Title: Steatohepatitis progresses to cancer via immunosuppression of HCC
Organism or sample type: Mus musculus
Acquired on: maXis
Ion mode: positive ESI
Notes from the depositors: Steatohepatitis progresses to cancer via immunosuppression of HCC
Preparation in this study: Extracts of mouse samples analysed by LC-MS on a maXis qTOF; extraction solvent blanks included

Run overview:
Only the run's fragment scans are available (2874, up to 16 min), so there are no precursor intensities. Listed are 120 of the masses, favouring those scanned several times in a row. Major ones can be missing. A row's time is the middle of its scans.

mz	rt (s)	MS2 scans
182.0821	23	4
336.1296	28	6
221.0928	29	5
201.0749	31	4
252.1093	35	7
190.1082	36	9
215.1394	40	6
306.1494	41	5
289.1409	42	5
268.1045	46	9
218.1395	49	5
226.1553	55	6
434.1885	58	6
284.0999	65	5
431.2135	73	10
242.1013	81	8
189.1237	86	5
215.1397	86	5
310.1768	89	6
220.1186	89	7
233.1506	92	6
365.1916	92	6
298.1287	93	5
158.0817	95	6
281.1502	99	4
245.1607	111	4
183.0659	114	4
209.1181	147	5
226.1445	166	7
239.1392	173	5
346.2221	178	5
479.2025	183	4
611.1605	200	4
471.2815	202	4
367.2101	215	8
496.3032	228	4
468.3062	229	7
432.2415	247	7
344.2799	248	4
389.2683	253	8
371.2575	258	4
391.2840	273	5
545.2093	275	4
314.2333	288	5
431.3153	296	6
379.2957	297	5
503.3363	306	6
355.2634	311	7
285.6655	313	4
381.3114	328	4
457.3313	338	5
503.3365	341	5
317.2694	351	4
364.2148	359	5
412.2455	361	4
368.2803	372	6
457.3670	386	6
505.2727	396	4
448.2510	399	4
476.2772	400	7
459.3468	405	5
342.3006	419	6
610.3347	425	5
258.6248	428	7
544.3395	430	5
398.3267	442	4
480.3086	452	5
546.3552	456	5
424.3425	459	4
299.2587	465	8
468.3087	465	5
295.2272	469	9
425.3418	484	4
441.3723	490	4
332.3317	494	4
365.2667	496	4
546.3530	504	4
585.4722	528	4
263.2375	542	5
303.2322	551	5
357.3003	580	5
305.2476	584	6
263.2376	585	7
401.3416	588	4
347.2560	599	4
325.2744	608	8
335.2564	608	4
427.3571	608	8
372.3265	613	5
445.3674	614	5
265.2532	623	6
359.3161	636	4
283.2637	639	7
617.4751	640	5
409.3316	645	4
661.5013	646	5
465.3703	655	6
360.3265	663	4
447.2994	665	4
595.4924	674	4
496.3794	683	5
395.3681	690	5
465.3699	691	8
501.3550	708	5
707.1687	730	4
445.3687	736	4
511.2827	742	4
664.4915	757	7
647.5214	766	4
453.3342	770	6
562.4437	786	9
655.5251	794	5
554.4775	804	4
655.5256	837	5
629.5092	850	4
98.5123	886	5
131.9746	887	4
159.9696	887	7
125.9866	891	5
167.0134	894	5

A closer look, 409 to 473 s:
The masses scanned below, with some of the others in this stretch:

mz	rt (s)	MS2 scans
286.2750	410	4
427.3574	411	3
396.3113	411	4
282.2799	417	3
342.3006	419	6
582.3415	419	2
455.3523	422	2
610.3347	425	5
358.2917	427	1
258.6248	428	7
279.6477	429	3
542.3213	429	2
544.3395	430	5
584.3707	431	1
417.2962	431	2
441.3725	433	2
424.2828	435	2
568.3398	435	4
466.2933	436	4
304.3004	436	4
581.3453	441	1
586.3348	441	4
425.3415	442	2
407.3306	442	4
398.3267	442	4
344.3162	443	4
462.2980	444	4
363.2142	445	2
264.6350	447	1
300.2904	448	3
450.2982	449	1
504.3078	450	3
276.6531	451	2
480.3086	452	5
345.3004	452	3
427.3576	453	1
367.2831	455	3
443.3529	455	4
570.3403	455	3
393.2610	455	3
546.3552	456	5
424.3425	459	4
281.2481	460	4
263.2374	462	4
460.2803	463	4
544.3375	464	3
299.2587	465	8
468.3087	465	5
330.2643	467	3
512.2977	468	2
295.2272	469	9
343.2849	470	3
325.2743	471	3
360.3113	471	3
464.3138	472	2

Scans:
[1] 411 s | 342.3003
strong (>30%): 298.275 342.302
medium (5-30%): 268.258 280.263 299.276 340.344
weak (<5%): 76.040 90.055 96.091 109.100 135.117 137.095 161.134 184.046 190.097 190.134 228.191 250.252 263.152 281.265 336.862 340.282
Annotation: Best ion formula, uncertain: C20H40NO3+.
Assigned peaks:
76.040: C2H6NO2+
90.055: C3H8NO2+
135.117: C10H15+
161.134: C12H17+
250.252: C17H32N+ (C3H8O3 lost)
280.263: C18H34NO+ (C2H6O2 lost)
298.275: C18H36NO2+ (C2H4O lost)
342.302: C20H40NO3+ precursor

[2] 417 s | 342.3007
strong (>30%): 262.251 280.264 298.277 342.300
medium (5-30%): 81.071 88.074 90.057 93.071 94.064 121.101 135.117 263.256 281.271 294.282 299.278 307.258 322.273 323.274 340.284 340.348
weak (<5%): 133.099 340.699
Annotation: Best ion formula, uncertain: C20H40NO3+. This scan alone may not settle the call.

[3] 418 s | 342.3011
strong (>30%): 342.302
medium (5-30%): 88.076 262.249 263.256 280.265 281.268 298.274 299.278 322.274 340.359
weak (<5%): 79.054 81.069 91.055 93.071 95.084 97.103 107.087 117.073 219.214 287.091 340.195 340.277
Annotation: Best ion formula, uncertain: C20H40NO3+.
Assigned peaks:
79.054: C6H7+
81.069: C6H9+
88.076: C4H10NO+
91.055: C7H7+
93.071: C7H9+
107.087: C8H11+
280.265: C18H34NO+ (C2H6O2 lost)
298.274: C18H36NO2+ (C2H4O lost)
342.302: C20H40NO3+ precursor

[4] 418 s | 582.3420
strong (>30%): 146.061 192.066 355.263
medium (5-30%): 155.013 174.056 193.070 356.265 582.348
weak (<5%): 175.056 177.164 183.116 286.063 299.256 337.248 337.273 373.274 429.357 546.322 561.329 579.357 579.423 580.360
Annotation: C34H48NO7+; most likely C34H47NO7 as [M+H]+. No structure assigned. This scan alone may not settle the call.
Assigned peaks:
146.061: C9H8NO+
174.056: C10H8NO2+
192.066: C10H10NO3+
355.263: C24H35O2+
373.274: C24H37O3+
582.348: C34H48NO7+ precursor
Chance of each structure for C34H47NO7 [M+H]+:
CC(CCC(=O)O)C1CCC2C3C(O)CC4CC(OC(=O)CC5C(=O)Nc6ccccc65)CCC4(C)C3CC(O)C12C (in silico): 0.12
other: 0.88

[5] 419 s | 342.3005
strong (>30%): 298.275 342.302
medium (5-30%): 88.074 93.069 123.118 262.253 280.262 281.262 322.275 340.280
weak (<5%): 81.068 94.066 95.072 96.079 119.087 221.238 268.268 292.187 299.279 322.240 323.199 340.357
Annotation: C20H40NO3+; most likely C20H39NO3 as [M+H]+. No structure assigned.
Assigned peaks:
93.069: C7H9+
94.066: C6H8N+
123.118: C9H15+
262.253: C18H32N+
280.262: C18H34NO+ (C2H6O2 lost)
298.275: C18H36NO2+ (C2H4O lost)
342.302: C20H40NO3+ precursor

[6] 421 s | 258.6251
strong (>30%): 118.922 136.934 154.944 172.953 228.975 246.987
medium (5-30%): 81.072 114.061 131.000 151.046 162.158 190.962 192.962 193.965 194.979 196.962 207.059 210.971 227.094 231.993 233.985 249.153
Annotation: Likely inorganic or metal-containing ion.

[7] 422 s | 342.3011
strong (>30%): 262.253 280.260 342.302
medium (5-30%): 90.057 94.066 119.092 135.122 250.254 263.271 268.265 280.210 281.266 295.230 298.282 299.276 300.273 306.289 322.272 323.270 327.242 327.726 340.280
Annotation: Ion formula C20H40NO3+; adduct and structure open.

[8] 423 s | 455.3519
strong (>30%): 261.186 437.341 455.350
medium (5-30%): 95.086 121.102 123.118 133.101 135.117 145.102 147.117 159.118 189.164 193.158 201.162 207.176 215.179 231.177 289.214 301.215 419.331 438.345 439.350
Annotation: Ion formula C30H47O3+; adduct and structure open. Class: Prenol lipids.
Assigned peaks:
95.086: C7H11+
121.102: C9H13+
123.118: C9H15+
133.101: C10H13+
135.117: C10H15+
145.102: C11H13+
147.117: C11H15+
159.118: C12H15+
189.164: C14H21+
193.158: C13H21O+
207.176: C14H23O+
215.179: C16H23+
261.186: C17H25O2+ (C13H22O lost)
301.215: C20H29O2+ (C10H18O lost)
419.331: C30H43O+ (2 H2O lost)
437.341: C30H45O2+ (H2O lost)
455.350: C30H47O3+ precursor

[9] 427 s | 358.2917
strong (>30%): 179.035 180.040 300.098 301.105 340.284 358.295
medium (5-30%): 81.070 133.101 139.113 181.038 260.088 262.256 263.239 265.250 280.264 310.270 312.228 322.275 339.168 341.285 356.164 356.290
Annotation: Fragments with one fitting formula: 139.113 C9H15O+, 133.101 C10H13+, 81.070 C6H9+.

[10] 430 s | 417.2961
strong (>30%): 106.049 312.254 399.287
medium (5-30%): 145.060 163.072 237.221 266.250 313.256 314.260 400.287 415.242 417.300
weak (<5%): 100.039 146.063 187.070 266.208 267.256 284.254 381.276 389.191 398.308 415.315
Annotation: C21H41N2O6+; most likely C21H40N2O6 as [M+H]+. No structure assigned. Class: Carboxylic acids and derivatives.
Assigned peaks:
106.049: C3H8NO3+
145.060: C5H9N2O3+
163.072: C5H11N2O4+
237.221: C16H29O+ (C5H12N2O5 lost)
266.250: C17H32NO+ (C4H9NO5 lost)
312.254: C18H34NO3+ (C3H7NO3 lost)
381.276: C21H37N2O4+ (2 H2O lost)
399.287: C21H39N2O5+ (H2O lost)
417.300: C21H41N2O6+ precursor
Chance of each structure for C21H40N2O6 [M+H]+:
CCCCCCCCCCCCCC(O)CC(=O)NCC(=O)NC(CO)C(=O)O (in silico): 0.20
CC(C)CCCCCCCCCCC(O)CC(=O)NCC(=O)NC(CO)C(=O)O (in silico): 0.04
other: 0.76

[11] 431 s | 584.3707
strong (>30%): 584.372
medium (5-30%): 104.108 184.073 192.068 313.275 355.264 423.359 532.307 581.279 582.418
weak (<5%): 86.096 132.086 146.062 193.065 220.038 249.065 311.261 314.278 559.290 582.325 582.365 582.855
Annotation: Precursor ion composition C31H55NO7P+; no structure assigned.
Assigned peaks:
104.108: C5H14NO+
184.073: C5H15NO4P+
193.065: C14H9O+
220.038: C7H11NO5P+
311.261: C19H35O3+
313.275: C19H37O3+
355.264: C24H35O2+
584.372: C31H55NO7P+ precursor

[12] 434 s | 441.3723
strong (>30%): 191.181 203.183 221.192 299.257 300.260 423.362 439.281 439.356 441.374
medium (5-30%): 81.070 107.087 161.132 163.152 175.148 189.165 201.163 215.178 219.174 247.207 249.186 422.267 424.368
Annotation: Ion formula C30H49O2+; adduct and structure open.

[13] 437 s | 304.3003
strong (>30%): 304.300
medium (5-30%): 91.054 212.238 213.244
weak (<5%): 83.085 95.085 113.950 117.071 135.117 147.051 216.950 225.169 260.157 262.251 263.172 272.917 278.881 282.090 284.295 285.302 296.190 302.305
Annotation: Ion formula C21H38N+; adduct and structure open. Class: Benzene and substituted derivatives.
Assigned peaks:
91.054: C7H7+
95.085: C7H11+
117.071: C9H9+
135.117: C10H15+ (C11H23N lost)
212.238: C14H30N+ (C7H8 lost)
304.300: C21H38N+ precursor

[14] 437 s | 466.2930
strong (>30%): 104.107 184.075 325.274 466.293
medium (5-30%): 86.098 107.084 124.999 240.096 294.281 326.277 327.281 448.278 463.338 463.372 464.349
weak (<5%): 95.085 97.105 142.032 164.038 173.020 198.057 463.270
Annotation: Ion formula C22H45NO7P+; adduct and structure open. Class: Glycerophospholipids.
Assigned peaks:
95.085: C7H11+
104.107: C5H14NO+
124.999: C2H6O4P+
184.075: C5H15NO4P+
294.281: C19H36NO+ (C3H9O6P lost)
325.274: C20H37O3+ (C2H8NO4P lost)
466.293: C22H45NO7P+ precursor

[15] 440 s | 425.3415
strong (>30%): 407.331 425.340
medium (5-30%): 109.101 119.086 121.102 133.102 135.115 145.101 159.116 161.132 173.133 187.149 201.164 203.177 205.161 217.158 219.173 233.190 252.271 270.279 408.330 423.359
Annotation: Ion formula C29H45O2+; adduct and structure open.
Assigned peaks:
109.101: C8H13+
119.086: C9H11+
121.102: C9H13+
133.102: C10H13+
145.101: C11H13+
159.116: C12H15+
161.132: C12H17+
173.133: C13H17+
187.149: C14H19+
201.164: C15H21+
217.158: C15H21O+
233.190: C16H25O+ (C13H20O lost)
407.331: C29H43O+ (H2O lost)
425.340: C29H45O2+ precursor

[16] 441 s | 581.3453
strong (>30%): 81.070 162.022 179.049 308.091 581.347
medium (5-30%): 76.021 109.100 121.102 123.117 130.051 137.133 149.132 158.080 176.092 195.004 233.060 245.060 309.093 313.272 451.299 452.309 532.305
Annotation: Best ion formula, uncertain: C30H50N3O6S+. What was isolated is the M+1 isotope of that ion.

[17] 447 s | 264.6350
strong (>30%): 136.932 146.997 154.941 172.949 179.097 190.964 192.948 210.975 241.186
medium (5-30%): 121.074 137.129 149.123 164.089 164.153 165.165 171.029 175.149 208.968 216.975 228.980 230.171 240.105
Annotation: Likely inorganic or metal-containing ion. This scan alone may not settle the call.

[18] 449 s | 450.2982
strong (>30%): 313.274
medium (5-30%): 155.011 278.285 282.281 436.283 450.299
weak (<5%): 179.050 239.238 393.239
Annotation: Candidate ion formulas, none certain: C22H45NO6P+ 0.46.

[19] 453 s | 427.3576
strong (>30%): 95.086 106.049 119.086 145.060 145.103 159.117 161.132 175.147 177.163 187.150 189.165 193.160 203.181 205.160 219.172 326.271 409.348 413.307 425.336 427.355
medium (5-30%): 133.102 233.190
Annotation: Ion formula C29H47O2+; adduct and structure open. Class: Prenol lipids.
Assigned peaks:
95.086: C7H11+
119.086: C9H11+
133.102: C10H13+
159.117: C12H15+
161.132: C12H17+
175.147: C13H19+
177.163: C13H21+
187.150: C14H19+
189.165: C14H21+
193.160: C13H21O+
203.181: C15H23+
205.160: C14H21O+
233.190: C16H25O+ (C13H22O lost)
409.348: C29H45O+ (H2O lost)
427.355: C29H47O2+ precursor

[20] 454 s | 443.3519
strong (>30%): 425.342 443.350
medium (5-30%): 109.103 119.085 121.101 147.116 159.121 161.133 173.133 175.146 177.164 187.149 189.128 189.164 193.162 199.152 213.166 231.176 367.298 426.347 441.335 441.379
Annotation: Ion formula C29H47O3+; adduct and structure open.
Assigned peaks:
119.085: C9H11+
121.101: C9H13+
147.116: C11H15+
161.133: C12H17+
173.133: C13H17+
177.164: C13H21+
187.149: C14H19+
189.128: C13H17O+
189.164: C14H21+
231.176: C16H23O+
367.298: C26H39O+ (C3H8O2 lost)
425.342: C29H45O2+ (H2O lost)
443.350: C29H47O3+ precursor

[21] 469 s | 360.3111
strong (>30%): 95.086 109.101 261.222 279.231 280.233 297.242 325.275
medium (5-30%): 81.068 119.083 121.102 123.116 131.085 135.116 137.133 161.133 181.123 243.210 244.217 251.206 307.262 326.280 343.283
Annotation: C20H42NO4+; most likely C20H38O4 as [M+NH4]+. No structure assigned. Class: Fatty Acyls.
Assigned peaks:
95.086: C7H11+
109.101: C8H13+
121.102: C9H13+
123.116: C9H15+
131.085: C10H11+
135.116: C10H15+
137.133: C10H17+
161.133: C12H17+
181.123: C11H17O2+
243.210: C18H27+
261.222: C18H29O+
279.231: C18H31O2+
297.242: C18H33O3+
307.262: C20H35O2+ (2 H2O + NH3 lost)
325.275: C20H37O3+ (H2O + NH3 lost)
343.283: C20H39O4+ (NH3 lost)

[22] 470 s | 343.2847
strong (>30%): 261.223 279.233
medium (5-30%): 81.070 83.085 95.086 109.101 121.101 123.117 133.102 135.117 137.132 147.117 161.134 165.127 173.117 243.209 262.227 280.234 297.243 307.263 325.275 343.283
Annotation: Appears at about the same time as scan 21, and together they fit one molecule, C20H38O4, as [M+NH4]+ there and [M+H]+ here. So this ion is probably C20H39O4+.
Assigned peaks:
81.070: C6H9+
83.085: C6H11+
95.086: C7H11+
109.101: C8H13+
121.101: C9H13+
123.117: C9H15+
133.102: C10H13+
135.117: C10H15+
137.132: C10H17+
147.117: C11H15+
161.134: C12H17+
165.127: C11H17O+
173.117: C9H17O3+ (C11H22O lost)
261.223: C18H29O+
279.233: C18H31O2+
297.243: C18H33O3+ (C2H6O lost)
307.263: C20H35O2+ (2 H2O lost)
325.275: C20H37O3+ (H2O lost)
343.283: C20H39O4+ precursor

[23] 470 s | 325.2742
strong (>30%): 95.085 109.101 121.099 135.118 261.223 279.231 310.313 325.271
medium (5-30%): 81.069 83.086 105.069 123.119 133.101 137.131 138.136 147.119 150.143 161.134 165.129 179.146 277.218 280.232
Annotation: Appears at about the same time as scan 21, and together they fit one molecule, C20H38O4, as [M+NH4]+ there and [M+H-H2O]+ here. That would make the ion C20H37O3+.
Assigned peaks:
83.086: C6H11+
95.085: C7H11+
105.069: C8H9+
109.101: C8H13+
133.101: C10H13+
135.118: C10H15+ (C10H22O3 lost)
261.223: C18H29O+
277.218: C18H29O2+
279.231: C18H31O2+ (C2H6O lost)

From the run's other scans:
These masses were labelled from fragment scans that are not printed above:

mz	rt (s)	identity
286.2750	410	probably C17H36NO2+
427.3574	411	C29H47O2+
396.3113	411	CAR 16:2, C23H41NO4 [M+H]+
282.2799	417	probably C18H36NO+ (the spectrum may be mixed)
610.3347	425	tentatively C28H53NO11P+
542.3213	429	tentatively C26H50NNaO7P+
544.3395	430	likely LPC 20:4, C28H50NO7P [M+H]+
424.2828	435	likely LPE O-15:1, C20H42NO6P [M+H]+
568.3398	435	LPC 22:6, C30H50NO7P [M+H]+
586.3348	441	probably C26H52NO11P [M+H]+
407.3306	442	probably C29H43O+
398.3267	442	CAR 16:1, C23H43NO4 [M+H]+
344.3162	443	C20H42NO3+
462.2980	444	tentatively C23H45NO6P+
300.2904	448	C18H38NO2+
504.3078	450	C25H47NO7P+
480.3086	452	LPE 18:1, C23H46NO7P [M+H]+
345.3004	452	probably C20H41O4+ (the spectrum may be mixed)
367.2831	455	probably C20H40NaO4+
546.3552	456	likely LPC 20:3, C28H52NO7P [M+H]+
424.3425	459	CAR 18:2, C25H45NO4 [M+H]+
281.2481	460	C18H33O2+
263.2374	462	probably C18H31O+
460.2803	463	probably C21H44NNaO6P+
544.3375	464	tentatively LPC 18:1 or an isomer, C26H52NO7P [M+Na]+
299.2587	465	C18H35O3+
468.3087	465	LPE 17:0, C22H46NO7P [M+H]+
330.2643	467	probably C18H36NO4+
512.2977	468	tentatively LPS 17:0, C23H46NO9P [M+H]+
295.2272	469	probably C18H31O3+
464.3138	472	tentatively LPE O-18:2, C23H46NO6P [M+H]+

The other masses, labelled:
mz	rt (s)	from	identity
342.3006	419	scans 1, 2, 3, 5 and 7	probably C20H39NO3 [M+H]+
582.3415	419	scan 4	probably C34H47NO7 [M+H]+
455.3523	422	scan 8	C30H47O3+
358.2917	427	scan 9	not assigned
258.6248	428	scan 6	probably an inorganic or metal-containing ion
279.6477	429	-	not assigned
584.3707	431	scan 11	C31H55NO7P+
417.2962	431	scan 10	probably C21H40N2O6 [M+H]+
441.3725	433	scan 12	probably C30H49O2+
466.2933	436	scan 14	C22H45NO7P+
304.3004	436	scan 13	C21H38N+
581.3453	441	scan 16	perhaps an isotope peak of C30H50N3O6S+
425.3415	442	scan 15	C29H45O2+
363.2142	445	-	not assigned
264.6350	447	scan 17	probably an inorganic or metal-containing ion
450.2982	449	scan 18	not assigned
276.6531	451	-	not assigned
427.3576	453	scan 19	C29H47O2+
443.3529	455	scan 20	C29H47O3+
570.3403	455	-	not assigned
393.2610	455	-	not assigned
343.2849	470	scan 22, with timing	probably [M+H]+ of the molecule that gives 360.3113 (C20H38O4)
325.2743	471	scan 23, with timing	probably [M+H-H2O]+ of the molecule that gives 360.3113 (C20H38O4)
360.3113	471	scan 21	probably C20H38O4 [M+NH4]+

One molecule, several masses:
- At 471 s, 3 masses probably come from one molecule, C20H38O4: 360.3113 [M+NH4]+, 343.2849 [M+H]+ and 325.2743 [M+H-H2O]+.